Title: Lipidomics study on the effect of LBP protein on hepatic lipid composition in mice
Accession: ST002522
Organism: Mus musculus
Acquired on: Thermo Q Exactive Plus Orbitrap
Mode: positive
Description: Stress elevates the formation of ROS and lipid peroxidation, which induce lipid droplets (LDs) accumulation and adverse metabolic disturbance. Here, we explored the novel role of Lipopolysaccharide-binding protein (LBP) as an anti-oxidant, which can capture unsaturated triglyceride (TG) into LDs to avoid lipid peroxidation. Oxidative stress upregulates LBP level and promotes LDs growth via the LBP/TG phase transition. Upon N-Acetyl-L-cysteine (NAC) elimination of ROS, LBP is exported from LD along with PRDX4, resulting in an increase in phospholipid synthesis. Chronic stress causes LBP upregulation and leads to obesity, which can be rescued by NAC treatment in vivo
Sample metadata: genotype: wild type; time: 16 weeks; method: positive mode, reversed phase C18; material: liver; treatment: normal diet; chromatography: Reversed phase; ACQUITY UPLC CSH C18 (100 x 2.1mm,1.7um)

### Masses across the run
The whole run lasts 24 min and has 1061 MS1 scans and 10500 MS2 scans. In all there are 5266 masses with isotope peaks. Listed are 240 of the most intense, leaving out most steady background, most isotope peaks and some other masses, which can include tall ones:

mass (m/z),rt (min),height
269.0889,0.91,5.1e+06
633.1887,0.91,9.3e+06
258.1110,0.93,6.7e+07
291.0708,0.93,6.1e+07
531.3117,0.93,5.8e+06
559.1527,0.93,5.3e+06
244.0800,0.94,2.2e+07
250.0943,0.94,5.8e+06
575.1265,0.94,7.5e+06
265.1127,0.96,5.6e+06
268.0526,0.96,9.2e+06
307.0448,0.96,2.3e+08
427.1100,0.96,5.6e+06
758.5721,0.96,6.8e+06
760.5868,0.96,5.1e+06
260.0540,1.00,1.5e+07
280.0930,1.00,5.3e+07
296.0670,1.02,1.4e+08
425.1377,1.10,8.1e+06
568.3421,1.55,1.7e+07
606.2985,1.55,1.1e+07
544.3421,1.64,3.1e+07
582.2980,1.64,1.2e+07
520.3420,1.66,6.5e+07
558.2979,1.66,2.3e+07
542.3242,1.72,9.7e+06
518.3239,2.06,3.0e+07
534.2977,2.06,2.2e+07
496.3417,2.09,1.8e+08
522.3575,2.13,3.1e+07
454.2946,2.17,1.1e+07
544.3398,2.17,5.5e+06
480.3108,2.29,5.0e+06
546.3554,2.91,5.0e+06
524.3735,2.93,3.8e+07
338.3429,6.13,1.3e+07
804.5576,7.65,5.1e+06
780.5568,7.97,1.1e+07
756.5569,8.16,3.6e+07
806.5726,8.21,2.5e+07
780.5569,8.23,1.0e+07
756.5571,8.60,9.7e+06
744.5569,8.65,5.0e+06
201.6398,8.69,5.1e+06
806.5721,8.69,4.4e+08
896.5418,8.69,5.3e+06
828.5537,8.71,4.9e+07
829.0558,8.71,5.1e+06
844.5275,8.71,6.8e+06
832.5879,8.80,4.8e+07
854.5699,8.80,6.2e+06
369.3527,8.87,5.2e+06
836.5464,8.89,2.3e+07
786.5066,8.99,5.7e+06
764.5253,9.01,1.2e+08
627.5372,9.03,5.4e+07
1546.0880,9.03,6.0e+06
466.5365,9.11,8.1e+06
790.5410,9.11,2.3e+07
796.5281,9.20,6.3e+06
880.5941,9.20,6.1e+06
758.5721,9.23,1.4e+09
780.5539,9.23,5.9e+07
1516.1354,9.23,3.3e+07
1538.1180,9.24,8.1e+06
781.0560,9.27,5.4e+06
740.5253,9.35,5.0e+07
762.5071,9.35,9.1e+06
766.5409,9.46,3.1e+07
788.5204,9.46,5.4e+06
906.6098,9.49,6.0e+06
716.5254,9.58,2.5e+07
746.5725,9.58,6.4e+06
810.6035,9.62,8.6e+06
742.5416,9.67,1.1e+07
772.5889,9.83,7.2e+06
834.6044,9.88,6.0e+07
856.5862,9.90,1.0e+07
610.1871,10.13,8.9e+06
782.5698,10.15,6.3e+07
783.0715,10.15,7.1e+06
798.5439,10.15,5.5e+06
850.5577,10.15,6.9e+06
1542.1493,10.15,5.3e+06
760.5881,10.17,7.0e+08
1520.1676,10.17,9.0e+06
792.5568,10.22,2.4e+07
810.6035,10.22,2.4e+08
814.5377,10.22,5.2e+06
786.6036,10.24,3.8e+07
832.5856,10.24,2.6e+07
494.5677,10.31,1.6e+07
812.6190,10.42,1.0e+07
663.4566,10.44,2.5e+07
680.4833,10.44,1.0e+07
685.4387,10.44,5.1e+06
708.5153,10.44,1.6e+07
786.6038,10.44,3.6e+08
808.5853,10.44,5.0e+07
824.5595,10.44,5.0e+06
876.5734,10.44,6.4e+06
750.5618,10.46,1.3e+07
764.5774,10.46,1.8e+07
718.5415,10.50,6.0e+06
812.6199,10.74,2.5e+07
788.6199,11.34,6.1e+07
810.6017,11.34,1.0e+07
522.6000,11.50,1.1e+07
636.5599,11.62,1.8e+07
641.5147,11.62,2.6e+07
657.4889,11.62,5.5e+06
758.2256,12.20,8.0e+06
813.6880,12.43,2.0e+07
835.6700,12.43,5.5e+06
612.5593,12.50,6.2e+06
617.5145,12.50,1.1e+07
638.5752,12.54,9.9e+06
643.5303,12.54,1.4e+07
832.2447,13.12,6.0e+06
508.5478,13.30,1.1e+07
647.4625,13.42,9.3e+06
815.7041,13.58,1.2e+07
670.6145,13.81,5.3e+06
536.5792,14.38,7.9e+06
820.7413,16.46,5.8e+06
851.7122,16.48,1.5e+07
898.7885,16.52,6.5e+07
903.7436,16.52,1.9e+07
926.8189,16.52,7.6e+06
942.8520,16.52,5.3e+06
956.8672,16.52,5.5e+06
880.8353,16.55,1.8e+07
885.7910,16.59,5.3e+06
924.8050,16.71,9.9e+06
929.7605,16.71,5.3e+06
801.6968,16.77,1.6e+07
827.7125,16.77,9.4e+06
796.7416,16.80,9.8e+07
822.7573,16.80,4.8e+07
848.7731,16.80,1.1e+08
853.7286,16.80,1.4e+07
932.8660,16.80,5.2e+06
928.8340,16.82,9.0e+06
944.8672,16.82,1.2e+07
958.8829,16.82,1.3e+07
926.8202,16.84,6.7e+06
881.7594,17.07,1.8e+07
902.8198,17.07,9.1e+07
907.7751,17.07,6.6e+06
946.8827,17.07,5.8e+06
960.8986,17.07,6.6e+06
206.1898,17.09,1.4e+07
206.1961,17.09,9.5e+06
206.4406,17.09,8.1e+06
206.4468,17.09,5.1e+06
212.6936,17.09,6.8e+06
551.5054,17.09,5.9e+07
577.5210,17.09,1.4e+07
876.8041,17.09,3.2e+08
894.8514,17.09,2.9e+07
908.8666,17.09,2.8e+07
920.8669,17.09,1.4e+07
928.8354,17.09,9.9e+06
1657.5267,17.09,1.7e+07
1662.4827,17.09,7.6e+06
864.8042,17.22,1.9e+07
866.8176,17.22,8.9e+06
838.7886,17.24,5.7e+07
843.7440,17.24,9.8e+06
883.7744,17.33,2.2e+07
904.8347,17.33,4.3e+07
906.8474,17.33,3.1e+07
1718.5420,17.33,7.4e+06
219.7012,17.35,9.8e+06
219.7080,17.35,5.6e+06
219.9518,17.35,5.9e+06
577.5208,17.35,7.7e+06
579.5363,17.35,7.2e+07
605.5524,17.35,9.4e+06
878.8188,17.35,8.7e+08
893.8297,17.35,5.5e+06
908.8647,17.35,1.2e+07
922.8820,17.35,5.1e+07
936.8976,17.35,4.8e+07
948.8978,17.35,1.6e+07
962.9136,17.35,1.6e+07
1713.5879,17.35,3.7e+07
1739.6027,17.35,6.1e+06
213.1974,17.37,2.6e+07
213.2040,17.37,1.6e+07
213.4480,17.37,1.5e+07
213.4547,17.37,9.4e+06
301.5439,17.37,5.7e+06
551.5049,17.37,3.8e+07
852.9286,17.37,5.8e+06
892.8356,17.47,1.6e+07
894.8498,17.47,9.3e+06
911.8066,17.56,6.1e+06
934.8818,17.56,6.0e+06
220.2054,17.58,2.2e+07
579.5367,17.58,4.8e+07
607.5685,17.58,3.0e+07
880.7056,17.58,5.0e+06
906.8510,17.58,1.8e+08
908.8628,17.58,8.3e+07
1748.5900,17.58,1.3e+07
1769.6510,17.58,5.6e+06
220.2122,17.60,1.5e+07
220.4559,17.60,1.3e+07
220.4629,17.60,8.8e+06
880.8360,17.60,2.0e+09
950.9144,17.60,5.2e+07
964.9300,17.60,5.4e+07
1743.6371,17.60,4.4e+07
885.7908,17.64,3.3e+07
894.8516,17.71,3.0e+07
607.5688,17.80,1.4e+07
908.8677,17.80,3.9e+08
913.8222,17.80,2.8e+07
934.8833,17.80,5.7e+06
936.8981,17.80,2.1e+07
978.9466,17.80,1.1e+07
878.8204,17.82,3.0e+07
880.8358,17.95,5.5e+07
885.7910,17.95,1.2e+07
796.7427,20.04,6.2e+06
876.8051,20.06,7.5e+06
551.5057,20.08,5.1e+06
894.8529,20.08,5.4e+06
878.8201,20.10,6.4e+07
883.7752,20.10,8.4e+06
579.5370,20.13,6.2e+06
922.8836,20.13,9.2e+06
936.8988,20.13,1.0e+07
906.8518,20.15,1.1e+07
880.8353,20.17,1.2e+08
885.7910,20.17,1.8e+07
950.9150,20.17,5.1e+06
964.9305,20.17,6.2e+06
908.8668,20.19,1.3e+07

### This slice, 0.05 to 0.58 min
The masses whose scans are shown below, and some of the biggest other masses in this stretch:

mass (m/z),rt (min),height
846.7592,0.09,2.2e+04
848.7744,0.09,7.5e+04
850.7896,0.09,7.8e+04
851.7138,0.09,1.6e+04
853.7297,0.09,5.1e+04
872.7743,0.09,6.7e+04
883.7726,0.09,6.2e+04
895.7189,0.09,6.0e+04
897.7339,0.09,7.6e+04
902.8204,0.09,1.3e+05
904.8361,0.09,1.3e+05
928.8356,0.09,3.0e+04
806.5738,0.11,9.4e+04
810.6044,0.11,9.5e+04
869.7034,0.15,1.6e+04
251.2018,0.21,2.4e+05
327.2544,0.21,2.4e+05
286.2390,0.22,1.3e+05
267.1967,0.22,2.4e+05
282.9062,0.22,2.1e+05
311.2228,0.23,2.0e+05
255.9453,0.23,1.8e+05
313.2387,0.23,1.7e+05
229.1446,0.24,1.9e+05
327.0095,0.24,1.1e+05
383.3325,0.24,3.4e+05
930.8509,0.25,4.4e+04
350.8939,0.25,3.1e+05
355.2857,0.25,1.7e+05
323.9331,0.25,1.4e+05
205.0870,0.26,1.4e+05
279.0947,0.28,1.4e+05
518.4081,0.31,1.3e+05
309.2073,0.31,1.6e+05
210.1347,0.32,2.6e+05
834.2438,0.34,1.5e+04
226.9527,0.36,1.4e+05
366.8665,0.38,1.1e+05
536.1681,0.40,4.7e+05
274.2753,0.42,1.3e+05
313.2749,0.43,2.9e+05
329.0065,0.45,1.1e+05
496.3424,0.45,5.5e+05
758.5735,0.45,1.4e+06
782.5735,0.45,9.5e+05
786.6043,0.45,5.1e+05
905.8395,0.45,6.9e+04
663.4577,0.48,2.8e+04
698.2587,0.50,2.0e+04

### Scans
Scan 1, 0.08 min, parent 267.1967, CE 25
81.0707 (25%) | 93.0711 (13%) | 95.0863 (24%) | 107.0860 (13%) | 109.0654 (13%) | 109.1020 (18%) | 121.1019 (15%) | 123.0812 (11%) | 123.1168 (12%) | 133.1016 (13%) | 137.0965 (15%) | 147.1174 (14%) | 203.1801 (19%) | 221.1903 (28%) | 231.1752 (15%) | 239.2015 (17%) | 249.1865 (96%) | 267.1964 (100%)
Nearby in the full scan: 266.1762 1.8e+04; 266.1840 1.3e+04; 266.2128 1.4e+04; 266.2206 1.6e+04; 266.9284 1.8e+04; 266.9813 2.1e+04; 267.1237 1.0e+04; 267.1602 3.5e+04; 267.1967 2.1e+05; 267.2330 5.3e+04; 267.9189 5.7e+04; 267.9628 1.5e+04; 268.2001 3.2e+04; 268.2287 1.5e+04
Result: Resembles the [M+H-H2O]+ spectrum of 2-(7-hydroxy-6-methyloctyl)-2H-furan-5-one (CC(O)C(C)CCCCCC1C=CC(=O)O1, m/z 209.1536); the precursor differs by +C3H6O. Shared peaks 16, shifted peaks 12. That gives C16H27O3+. The formula is firmer than the structure.
Assigned peaks: 267.1964 = C16H27O3+ precursor | 249.1865 = C16H25O2+ (loss of H2O) | 147.1174 = C11H15+ (loss of C5H12O3) | 137.0965 = C9H13O+ (loss of C7H14O2) | 133.1016 = C10H13+ (loss of C6H14O3) | 123.0812 = C8H11O+ (loss of C8H16O2) | 121.1019 = C9H13+ (loss of C7H14O3) | 109.1020 = C8H13+ (loss of C8H14O3) | 109.0654 = C7H9O+ (loss of C9H18O2) | 107.0860 = C8H11+ (loss of C8H16O3) | 95.0863 = C7H11+ (loss of C9H16O3) | 93.0711 = C7H9+ (loss of C9H18O3) | 81.0707 = C6H9+ (loss of C10H18O3)

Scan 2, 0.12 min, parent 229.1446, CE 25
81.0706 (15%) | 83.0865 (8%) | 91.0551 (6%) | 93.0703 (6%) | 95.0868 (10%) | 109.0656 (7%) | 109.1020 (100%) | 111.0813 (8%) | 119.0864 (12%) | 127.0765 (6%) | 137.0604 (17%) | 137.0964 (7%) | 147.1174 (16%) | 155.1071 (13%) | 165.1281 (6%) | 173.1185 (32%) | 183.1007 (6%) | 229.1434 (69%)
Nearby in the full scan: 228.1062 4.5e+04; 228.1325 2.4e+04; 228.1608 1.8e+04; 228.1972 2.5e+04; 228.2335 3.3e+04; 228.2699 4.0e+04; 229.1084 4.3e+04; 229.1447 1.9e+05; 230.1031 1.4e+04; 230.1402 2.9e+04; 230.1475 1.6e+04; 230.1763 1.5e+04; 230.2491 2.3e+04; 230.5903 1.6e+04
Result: Candidate ion formulas, none certain: C12H21O4+, score 0.83. Top candidate: [M+H]+ of C12H20O4. If C12H21O4+: assigned ions: 173.1185 C9H17O3+, 165.1281 C11H17O+, 155.1071 C9H15O2+, 147.1174 C11H15+, 137.0964 C9H13O+, 127.0765 C7H11O2+, 119.0864 C9H11+, 111.0813 C7H11O+, 109.1020 C8H13+, 109.0656 C7H9O+, 95.0868 C7H11+, 93.0703 C7H9+, 91.0551 C7H7+, 83.0865 C6H11+, 81.0706 C6H9+. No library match.

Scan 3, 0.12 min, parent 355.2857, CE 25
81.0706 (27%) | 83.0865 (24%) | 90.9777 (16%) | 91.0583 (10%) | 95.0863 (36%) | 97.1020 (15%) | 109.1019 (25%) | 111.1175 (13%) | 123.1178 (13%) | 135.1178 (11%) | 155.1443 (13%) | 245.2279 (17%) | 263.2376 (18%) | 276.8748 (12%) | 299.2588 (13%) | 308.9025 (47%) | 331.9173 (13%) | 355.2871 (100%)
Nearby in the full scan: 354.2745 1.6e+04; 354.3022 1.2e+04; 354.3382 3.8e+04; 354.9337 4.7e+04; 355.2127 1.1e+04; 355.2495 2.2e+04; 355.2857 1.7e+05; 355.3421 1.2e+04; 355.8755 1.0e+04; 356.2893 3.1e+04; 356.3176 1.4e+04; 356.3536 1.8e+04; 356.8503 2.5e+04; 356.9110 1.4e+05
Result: Ion formula C21H39O4+; adduct and structure open.
Assigned peaks: 355.2871 = C21H39O4+ precursor | 245.2279 = C18H29+ | 155.1443 = C10H19O+ | 135.1178 = C10H15+ | 123.1178 = C9H15+ | 111.1175 = C8H15+ | 109.1019 = C8H13+ | 97.1020 = C7H13+ | 95.0863 = C7H11+ | 83.0865 = C6H11+ | 81.0706 = C6H9+

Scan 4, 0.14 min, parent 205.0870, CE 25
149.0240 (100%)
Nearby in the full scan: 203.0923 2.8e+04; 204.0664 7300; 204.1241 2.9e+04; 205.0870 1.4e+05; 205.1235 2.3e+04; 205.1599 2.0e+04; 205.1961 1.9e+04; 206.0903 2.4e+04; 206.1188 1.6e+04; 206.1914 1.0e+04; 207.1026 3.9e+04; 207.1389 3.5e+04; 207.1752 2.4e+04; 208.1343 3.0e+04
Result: Ion formula C12H13O3+; adduct and structure open.
Assigned peaks: 149.0240 = C8H5O3+ (loss of C4H8)
Ranked candidates: 4-acetyl-2-prop-2-enoxybenzaldehyde, C=CCOc1cc(C(C)=O)ccc1C=O as [M+H]+: 0.07 | Monobutyl phthalate, CCCCOC(=O)c1ccccc1C(=O)O as [M+H-H2O]+: 0.03 | none of these: 0.90

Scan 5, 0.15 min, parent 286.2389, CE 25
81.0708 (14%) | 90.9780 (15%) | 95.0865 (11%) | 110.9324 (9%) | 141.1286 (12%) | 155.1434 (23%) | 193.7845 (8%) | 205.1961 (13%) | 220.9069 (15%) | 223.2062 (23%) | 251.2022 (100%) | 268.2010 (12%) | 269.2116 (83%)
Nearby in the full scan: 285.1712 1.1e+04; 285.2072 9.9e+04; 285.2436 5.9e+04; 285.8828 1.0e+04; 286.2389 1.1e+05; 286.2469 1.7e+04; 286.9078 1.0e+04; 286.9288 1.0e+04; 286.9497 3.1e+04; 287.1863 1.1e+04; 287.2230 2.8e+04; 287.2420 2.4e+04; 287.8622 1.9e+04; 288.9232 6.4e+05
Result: Ion C16H32NO3+, likely [M+NH4]+ of C16H28O3; structure open. A better scan would help confirm this.
Assigned peaks: 251.2022 = C16H27O2+ (loss of H2O + NH3) | 205.1961 = C15H25+ | 155.1434 = C10H19O+ (loss of C6H13NO2) | 141.1286 = C9H17O+ (loss of C7H15NO2) | 95.0865 = C7H11+ (loss of C9H21NO3) | 81.0708 = C6H9+

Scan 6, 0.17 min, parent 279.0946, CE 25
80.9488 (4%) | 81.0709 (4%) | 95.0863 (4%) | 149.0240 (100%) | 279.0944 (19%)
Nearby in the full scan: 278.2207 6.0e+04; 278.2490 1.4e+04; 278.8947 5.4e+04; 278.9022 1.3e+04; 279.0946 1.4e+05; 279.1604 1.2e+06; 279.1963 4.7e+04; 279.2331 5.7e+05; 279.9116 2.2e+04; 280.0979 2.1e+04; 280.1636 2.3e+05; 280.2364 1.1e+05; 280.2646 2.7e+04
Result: Best ion formula, uncertain: C18H16OP+. The call may need more than this one scan. Much of the strong signal is not assigned to this ion. The spectrum may be mixed.

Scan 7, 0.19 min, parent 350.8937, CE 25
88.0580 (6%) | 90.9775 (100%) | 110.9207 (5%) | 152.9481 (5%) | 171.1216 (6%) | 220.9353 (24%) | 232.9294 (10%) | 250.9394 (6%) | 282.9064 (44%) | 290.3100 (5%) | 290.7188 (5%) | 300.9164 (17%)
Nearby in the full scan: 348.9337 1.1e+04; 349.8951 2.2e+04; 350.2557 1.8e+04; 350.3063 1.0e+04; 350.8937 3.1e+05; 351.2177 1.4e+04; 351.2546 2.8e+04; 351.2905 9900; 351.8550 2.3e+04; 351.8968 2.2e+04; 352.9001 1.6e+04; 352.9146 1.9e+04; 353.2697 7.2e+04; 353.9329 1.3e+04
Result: Likely inorganic or metal-containing ion.

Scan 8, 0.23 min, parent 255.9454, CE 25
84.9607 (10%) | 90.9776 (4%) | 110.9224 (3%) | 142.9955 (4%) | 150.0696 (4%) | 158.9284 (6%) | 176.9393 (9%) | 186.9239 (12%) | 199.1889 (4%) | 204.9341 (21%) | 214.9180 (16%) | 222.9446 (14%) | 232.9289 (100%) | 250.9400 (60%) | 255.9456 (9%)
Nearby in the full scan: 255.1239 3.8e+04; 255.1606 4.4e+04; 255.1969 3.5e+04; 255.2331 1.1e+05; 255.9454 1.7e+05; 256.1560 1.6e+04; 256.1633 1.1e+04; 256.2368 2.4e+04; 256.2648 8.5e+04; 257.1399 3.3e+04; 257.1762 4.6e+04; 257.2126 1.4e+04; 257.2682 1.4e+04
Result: Likely inorganic or metal-containing ion.

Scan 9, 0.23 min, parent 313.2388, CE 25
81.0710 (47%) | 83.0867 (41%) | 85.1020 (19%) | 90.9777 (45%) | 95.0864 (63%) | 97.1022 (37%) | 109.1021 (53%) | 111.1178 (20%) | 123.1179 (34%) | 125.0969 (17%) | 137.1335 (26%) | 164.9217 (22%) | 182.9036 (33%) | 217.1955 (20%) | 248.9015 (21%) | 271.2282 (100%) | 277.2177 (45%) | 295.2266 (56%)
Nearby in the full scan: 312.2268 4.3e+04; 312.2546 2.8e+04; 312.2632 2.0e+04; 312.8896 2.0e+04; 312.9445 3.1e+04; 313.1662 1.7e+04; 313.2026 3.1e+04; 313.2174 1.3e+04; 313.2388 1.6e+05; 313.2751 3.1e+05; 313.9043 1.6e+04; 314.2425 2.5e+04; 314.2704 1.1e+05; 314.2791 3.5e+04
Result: Ion formula C18H33O4+; adduct and structure open.
Assigned peaks: 277.2177 = C18H29O2+ (loss of 2 H2O) | 271.2282 = C16H31O3+ (loss of C2H2O) | 137.1335 = C10H17+ (loss of C8H16O4) | 125.0969 = C8H13O+ (loss of C10H20O3) | 123.1179 = C9H15+ (loss of C9H18O4) | 111.1178 = C8H15+ | 109.1021 = C8H13+ | 97.1022 = C7H13+ | 95.0864 = C7H11+ | 85.1020 = C6H13+ | 83.0867 = C6H11+ | 81.0710 = C6H9+

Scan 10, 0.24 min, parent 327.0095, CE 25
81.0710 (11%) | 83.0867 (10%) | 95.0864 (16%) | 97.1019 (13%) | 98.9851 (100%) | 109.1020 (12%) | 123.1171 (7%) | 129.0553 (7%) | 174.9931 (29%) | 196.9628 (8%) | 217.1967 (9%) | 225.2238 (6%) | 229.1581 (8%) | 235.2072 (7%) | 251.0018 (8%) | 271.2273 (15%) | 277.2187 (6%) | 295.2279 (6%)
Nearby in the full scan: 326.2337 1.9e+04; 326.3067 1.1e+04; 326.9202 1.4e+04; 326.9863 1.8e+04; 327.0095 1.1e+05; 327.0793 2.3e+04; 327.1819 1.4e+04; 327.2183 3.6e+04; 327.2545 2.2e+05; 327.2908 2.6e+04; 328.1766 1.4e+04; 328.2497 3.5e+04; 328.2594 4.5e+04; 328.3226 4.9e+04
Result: Ion formula C9H19Cl3O4P+; adduct and structure open. The spectrum may be mixed.

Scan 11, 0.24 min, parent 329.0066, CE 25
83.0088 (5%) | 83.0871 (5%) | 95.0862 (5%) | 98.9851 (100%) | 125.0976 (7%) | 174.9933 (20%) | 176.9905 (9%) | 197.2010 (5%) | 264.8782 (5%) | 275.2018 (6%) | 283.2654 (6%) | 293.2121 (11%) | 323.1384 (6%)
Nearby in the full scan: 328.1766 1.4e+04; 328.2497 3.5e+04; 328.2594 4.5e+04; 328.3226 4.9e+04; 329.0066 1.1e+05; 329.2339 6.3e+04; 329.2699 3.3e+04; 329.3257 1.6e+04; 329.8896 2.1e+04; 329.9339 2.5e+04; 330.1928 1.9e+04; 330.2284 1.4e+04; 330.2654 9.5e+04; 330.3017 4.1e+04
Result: Ion formula C9H19Cl3O4P+; adduct and structure open. What was isolated is the M+2 isotope of that ion. The spectrum may be mixed.

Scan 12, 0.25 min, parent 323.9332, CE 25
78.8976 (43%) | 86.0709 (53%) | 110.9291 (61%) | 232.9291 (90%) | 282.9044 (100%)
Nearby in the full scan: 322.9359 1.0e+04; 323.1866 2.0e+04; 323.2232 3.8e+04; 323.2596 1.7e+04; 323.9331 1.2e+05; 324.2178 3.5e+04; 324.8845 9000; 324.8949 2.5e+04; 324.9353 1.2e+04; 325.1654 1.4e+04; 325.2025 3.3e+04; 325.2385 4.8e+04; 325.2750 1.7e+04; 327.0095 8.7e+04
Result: Likely inorganic or metal-containing ion.

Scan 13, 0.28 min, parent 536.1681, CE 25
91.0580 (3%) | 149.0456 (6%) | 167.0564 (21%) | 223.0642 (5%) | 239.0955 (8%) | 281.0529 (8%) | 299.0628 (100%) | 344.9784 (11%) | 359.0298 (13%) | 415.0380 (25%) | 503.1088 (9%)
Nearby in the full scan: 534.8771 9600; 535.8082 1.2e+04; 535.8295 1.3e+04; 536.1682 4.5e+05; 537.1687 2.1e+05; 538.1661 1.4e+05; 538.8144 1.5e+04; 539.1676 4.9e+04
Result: Likely siloxane background ion.

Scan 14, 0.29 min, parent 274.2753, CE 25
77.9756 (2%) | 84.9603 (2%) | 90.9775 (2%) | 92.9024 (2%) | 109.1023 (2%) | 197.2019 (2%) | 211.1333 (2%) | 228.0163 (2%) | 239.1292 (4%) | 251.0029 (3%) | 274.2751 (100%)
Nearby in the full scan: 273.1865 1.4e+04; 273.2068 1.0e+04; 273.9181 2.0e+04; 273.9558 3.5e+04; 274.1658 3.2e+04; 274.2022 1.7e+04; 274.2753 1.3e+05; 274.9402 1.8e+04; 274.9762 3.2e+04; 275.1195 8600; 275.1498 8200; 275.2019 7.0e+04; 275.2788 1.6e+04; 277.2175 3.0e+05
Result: Best ion formula, uncertain: C16H36NO2+.

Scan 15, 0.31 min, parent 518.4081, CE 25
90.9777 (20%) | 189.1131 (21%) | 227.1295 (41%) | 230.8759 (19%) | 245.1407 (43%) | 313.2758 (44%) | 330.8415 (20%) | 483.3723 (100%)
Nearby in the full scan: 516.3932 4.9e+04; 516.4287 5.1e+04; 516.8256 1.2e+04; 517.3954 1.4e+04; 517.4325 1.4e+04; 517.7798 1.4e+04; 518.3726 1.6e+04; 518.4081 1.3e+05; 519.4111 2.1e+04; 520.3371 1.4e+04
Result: Best ion formula, uncertain: C28H56NO7+.
Assigned peaks: 483.3723 = C28H51O6+ (loss of H2O + NH3) | 313.2758 = C19H37O3+ | 245.1407 = C12H21O5+ | 227.1295 = C12H19O4+ | 189.1131 = C9H17O4+

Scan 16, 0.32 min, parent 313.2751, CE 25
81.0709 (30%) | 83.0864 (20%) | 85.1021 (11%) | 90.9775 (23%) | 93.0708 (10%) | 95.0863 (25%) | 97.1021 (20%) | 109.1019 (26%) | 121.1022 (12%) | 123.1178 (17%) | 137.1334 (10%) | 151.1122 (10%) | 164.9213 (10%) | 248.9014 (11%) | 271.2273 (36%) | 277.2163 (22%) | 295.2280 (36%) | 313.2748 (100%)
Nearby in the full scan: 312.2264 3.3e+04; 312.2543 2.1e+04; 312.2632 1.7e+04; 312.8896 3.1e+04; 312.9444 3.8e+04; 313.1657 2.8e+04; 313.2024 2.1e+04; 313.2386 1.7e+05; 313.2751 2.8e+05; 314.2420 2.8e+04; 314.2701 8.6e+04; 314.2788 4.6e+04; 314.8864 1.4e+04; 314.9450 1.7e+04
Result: Ion formula C19H37O3+; adduct and structure open. Possibly formed in the source. The spectrum may be mixed.
Assigned peaks: 313.2748 = C19H37O3+ precursor | 151.1122 = C10H15O+ | 137.1334 = C10H17+ (loss of C9H20O3) | 123.1178 = C9H15+ (loss of C10H22O3) | 121.1022 = C9H13+ | 109.1019 = C8H13+ | 97.1021 = C7H13+ | 95.0863 = C7H11+ | 93.0708 = C7H9+ | 85.1021 = C6H13+ | 83.0864 = C6H11+ | 81.0709 = C6H9+

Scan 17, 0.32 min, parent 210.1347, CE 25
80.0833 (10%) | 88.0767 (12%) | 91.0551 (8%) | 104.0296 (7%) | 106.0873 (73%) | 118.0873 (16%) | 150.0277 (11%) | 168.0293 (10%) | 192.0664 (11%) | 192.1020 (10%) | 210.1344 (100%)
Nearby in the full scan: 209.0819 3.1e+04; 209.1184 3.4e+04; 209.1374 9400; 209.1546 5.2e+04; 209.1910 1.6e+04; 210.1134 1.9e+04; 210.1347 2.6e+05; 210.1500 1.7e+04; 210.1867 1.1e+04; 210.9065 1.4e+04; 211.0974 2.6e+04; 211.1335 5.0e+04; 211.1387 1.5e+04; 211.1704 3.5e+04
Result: Tentatively bis-tris, OCCN(CCO)C(CO)(CO)CO or a related isomer (C8H19NO5, [M+H]+). Likely class: Organonitrogen compounds.
Assigned peaks: 210.1344 = C8H20NO5+ precursor | 118.0873 = C5H12NO2+ (loss of C3H8O3) | 106.0873 = C4H12NO2+ (loss of C4H8O3) | 91.0551 = C7H7+ | 88.0767 = C4H10NO+ (loss of C4H10O4)
Ranked candidates for C8H19NO5 [M+H]+: bis-tris, OCCN(CCO)C(CO)(CO)CO: 0.31 | none of these: 0.69

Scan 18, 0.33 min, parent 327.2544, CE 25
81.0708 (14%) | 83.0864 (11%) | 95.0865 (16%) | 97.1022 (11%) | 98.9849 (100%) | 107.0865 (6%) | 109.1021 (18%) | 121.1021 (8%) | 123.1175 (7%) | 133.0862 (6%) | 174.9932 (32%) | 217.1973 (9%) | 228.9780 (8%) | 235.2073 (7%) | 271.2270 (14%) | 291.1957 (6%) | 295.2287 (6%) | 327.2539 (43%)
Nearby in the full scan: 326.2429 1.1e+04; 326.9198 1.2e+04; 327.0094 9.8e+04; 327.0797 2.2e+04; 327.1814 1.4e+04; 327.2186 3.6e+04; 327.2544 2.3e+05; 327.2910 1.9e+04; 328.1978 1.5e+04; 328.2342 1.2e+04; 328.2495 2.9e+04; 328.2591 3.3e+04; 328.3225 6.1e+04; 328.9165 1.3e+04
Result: Ion formula C19H35O4+; adduct and structure open. A better scan would help confirm this.

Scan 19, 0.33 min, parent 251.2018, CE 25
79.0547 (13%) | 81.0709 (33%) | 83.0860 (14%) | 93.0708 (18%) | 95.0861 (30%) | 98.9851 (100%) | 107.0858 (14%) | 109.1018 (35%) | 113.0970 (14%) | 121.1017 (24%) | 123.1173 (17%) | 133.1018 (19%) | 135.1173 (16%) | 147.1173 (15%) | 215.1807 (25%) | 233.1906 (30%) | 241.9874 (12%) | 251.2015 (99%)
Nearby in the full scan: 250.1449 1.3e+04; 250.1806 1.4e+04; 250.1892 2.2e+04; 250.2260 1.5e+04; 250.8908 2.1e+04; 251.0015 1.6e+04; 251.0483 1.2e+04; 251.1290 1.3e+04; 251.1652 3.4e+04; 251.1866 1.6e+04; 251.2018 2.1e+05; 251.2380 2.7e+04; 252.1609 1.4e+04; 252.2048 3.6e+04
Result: Ion formula C16H27O2+; adduct and structure open.
Assigned peaks: 251.2015 = C16H27O2+ precursor | 215.1807 = C16H23+ (loss of 2 H2O) | 147.1173 = C11H15+ (loss of C5H12O2) | 135.1173 = C10H15+ (loss of C6H12O2) | 133.1018 = C10H13+ (loss of C6H14O2) | 123.1173 = C9H15+ (loss of C7H12O2) | 121.1017 = C9H13+ (loss of C7H14O2) | 113.0970 = C7H13O+ (loss of C9H14O) | 109.1018 = C8H13+ (loss of C8H14O2) | 107.0858 = C8H11+ (loss of C8H16O2) | 95.0861 = C7H11+ (loss of C9H16O2) | 93.0708 = C7H9+ (loss of C9H18O2) | 83.0860 = C6H11+ (loss of C10H16O2) | 81.0709 = C6H9+ (loss of C10H18O2) | 79.0547 = C6H7+ (loss of C10H20O2)

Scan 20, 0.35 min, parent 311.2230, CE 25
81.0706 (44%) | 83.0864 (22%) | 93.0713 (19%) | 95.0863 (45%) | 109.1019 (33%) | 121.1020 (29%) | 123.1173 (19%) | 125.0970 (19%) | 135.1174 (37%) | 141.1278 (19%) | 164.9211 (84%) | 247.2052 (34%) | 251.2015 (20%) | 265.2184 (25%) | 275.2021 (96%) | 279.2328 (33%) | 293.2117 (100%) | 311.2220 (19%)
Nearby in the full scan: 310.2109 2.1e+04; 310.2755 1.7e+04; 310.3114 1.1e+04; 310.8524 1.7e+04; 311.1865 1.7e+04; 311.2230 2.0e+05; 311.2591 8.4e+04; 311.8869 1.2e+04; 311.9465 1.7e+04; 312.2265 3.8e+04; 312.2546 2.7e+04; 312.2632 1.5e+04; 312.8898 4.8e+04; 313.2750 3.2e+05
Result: Ion formula C18H31O4+; adduct and structure open.
Assigned peaks: 311.2220 = C18H31O4+ precursor | 275.2021 = C18H27O2+ (loss of 2 H2O) | 265.2184 = C17H29O2+ (loss of CH2O2) | 141.1278 = C9H17O+ (loss of C9H14O3) | 135.1174 = C10H15+ (loss of C8H16O4) | 125.0970 = C8H13O+ (loss of C10H18O3) | 123.1173 = C9H15+ (loss of C9H16O4) | 121.1020 = C9H13+ (loss of C9H18O4) | 109.1019 = C8H13+ | 95.0863 = C7H11+ | 93.0713 = C7H9+ | 83.0864 = C6H11+ | 81.0706 = C6H9+

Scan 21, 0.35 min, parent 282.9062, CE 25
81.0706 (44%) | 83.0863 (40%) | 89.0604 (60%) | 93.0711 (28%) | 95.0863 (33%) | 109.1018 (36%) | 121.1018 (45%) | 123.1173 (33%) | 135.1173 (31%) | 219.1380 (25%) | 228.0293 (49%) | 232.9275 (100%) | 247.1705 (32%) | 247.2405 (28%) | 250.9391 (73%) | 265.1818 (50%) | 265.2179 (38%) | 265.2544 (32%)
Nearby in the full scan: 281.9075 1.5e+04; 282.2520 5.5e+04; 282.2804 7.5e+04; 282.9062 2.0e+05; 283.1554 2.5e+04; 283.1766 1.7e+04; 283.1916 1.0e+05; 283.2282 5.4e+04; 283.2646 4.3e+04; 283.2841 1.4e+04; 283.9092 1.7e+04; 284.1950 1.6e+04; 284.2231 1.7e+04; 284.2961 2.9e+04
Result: By mass alone: 81.0706 C6H9+. No confident formula. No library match. The spectrum may be mixed.

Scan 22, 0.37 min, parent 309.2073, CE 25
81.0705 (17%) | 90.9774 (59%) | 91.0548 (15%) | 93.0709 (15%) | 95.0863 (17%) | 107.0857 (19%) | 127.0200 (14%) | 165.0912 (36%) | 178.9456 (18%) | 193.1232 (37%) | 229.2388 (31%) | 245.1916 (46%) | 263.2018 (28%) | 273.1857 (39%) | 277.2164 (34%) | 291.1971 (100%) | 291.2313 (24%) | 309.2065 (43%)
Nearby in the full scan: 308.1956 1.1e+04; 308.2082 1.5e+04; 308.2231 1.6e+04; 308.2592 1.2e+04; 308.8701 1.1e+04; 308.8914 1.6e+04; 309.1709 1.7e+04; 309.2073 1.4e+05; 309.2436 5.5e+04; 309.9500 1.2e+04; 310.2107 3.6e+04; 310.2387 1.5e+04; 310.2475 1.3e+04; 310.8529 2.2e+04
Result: Ion formula C18H29O4+; adduct and structure open.
Assigned peaks: 309.2065 = C18H29O4+ precursor | 291.1971 = C18H27O3+ (loss of H2O) | 263.2018 = C17H27O2+ (loss of CH2O2) | 245.1916 = C17H25O+ (loss of CH2O2 + H2O) | 193.1232 = C12H17O2+ (loss of C6H12O2) | 107.0857 = C8H11+ | 95.0863 = C7H11+ | 93.0709 = C7H9+ | 91.0548 = C7H7+ | 81.0705 = C6H9+

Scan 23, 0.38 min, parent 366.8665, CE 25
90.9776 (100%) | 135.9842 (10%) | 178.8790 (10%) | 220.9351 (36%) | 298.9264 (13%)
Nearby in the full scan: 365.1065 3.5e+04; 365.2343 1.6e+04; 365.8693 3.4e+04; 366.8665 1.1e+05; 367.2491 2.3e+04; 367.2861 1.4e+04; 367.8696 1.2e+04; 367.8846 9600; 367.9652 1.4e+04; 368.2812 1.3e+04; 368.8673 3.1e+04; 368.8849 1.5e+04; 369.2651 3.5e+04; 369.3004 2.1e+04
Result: Likely inorganic or metal-containing ion.

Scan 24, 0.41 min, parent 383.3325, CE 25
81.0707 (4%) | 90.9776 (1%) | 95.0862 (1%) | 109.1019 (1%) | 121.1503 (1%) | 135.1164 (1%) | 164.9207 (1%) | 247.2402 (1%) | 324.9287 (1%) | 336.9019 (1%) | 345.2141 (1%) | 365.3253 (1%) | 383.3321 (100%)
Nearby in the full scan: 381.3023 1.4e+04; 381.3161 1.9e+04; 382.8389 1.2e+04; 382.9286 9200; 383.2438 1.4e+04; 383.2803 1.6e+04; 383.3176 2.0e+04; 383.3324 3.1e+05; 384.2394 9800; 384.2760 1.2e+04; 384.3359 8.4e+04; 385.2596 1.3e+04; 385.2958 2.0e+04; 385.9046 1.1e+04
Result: Ion formula C27H43O+; adduct and structure open. A better scan would help confirm this.

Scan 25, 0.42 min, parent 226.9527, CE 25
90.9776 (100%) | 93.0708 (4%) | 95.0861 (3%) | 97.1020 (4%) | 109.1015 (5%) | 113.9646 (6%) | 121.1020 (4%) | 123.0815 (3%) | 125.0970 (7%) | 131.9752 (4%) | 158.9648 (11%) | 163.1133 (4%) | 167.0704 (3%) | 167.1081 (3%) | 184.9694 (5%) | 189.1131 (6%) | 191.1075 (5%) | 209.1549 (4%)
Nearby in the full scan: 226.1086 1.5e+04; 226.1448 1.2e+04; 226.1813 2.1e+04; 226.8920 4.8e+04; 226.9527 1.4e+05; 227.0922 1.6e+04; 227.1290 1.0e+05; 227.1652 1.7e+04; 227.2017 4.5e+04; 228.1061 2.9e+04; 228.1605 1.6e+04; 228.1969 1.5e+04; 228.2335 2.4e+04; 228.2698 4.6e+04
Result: Likely salt cluster ion. The spectrum may be mixed.

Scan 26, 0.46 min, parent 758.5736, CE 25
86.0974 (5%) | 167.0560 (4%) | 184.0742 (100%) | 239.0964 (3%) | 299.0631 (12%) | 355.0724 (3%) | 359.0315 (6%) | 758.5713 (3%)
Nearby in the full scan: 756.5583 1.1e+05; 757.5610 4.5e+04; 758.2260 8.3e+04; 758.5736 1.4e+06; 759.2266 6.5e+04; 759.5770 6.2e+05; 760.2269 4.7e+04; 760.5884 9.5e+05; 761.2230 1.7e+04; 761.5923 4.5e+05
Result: Lipid: PC 34:2 (C42H80NO8P, [M+H]+).
Assigned peaks: 758.5713 = C42H81NO8P+ precursor | 184.0742 = C5H15NO4P+ | 86.0974 = C5H12N+

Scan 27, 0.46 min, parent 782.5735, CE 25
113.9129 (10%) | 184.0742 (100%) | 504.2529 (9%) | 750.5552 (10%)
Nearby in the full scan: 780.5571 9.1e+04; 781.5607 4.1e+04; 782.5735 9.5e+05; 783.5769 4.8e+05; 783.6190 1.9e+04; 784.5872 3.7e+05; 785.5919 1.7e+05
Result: Ion C44H81NO8P+, likely [M+H]+ of C44H80NO8P; structure open. Likely class: Glycerophospholipids.
Assigned peaks: 184.0742 = C5H15NO4P+

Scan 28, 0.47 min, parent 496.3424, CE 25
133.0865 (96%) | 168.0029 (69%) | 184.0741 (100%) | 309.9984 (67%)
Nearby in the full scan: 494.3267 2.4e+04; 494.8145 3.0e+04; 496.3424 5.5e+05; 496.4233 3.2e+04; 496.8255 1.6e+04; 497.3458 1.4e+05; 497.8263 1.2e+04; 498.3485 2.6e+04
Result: Ion formula C24H51NO7P+; adduct and structure open.
Assigned peaks: 184.0741 = C5H15NO4P+

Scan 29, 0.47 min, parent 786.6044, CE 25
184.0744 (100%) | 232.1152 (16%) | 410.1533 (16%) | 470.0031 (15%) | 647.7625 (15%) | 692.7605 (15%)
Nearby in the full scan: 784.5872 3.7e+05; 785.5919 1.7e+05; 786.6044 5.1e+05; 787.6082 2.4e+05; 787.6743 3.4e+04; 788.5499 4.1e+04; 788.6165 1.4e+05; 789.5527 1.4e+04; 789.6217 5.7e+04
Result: phosphatidylcholine; PC 36:2; C44H84NO8P; [M+H]+.
Assigned peaks: 184.0744 = C5H15NO4P+

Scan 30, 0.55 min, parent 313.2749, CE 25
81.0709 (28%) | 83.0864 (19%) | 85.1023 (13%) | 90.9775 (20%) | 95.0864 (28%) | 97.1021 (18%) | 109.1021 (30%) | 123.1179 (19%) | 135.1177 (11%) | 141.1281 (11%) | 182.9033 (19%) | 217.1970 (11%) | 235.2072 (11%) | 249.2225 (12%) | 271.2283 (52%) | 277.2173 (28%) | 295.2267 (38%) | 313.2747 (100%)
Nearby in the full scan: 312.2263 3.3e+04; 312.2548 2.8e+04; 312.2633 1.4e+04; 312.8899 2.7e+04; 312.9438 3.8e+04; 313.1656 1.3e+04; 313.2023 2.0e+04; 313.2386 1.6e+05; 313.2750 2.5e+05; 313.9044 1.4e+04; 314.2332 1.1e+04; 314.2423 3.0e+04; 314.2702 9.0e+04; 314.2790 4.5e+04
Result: Ion formula C19H37O3+; adduct and structure open.
Assigned peaks: 313.2747 = C19H37O3+ precursor | 271.2283 = C16H31O3+ (loss of C3H6) | 249.2225 = C17H29O+ | 235.2072 = C16H27O+ | 217.1970 = C16H25+ | 141.1281 = C9H17O+ (loss of C10H20O2) | 135.1177 = C10H15+ | 123.1179 = C9H15+ (loss of C10H22O3) | 109.1021 = C8H13+ | 97.1021 = C7H13+ | 95.0864 = C7H11+ | 85.1023 = C6H13+ | 83.0864 = C6H11+ | 81.0709 = C6H9+

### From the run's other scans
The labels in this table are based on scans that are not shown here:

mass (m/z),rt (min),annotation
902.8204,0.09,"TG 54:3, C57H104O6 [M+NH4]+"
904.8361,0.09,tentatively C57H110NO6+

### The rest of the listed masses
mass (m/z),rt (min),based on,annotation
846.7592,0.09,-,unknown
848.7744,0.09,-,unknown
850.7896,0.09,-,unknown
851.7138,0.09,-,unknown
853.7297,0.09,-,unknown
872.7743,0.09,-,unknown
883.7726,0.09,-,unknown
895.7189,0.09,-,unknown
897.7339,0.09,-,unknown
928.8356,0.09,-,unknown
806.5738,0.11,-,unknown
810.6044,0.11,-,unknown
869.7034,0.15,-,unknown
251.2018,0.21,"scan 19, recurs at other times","C16H27O2+ (perhaps background, or a peak's tail)"
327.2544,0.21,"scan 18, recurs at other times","probably C19H35O4+ (perhaps background, or a peak's tail)"
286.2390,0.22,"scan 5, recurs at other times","probably C16H28O3 [M+NH4]+ (perhaps background, or a peak's tail)"
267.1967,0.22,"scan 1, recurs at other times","C16H27O3+ (perhaps background, or a peak's tail)"
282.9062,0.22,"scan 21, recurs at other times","unknown (perhaps background, or a peak's tail)"
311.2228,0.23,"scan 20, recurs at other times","C18H31O4+ (perhaps background, or a peak's tail)"
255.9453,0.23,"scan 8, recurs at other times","probably an inorganic or metal-containing ion (perhaps background, or a peak's tail)"
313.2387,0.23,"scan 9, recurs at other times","C18H33O4+ (perhaps background, or a peak's tail)"
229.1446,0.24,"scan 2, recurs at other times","unknown (perhaps background, or a peak's tail)"
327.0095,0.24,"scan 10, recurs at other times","probably C9H19Cl3O4P+ (the spectrum may be mixed) (perhaps background, or a peak's tail)"
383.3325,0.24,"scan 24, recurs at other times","probably C27H43O+ (perhaps background, or a peak's tail)"
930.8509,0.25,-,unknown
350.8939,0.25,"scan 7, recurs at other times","probably an inorganic or metal-containing ion (perhaps background, or a peak's tail)"
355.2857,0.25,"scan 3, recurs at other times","C21H39O4+ (perhaps background, or a peak's tail)"
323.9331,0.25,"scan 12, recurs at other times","probably an inorganic or metal-containing ion (perhaps background, or a peak's tail)"
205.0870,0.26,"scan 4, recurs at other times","C12H13O3+ (perhaps background, or a peak's tail)"
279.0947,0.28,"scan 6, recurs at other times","tentatively C18H16OP+ (the spectrum may be mixed) (perhaps background, or a peak's tail)"
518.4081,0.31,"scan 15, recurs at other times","tentatively C28H56NO7+ (perhaps background, or a peak's tail)"
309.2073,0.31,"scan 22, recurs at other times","C18H29O4+ (perhaps background, or a peak's tail)"
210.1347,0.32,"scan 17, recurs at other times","tentatively bis-tris or an isomer, C8H19NO5 [M+H]+, usually a lab contaminant (perhaps background, or a peak's tail)"
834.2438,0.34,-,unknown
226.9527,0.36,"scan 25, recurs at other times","probably a salt cluster ion (perhaps background, or a peak's tail)"
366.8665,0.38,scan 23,probably an inorganic or metal-containing ion
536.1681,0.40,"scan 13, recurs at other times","probably a siloxane background ion (perhaps background, or a peak's tail)"
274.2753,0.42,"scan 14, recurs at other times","tentatively C16H36NO2+ (perhaps background, or a peak's tail)"
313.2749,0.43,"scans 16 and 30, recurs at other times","C19H37O3+ (the spectrum may be mixed) (perhaps background, or a peak's tail)"
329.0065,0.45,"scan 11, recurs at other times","perhaps an isotope peak of C9H19Cl3O4P+ (perhaps background, or a peak's tail)"
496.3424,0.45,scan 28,C24H51NO7P+
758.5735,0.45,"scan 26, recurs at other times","PC 34:2, C42H80NO8P [M+H]+ (perhaps background, or a peak's tail)"
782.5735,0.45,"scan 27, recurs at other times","probably C44H80NO8P [M+H]+ (perhaps background, or a peak's tail)"
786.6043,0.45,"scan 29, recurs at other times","PC 36:2, C44H84NO8P [M+H]+ (perhaps background, or a peak's tail)"
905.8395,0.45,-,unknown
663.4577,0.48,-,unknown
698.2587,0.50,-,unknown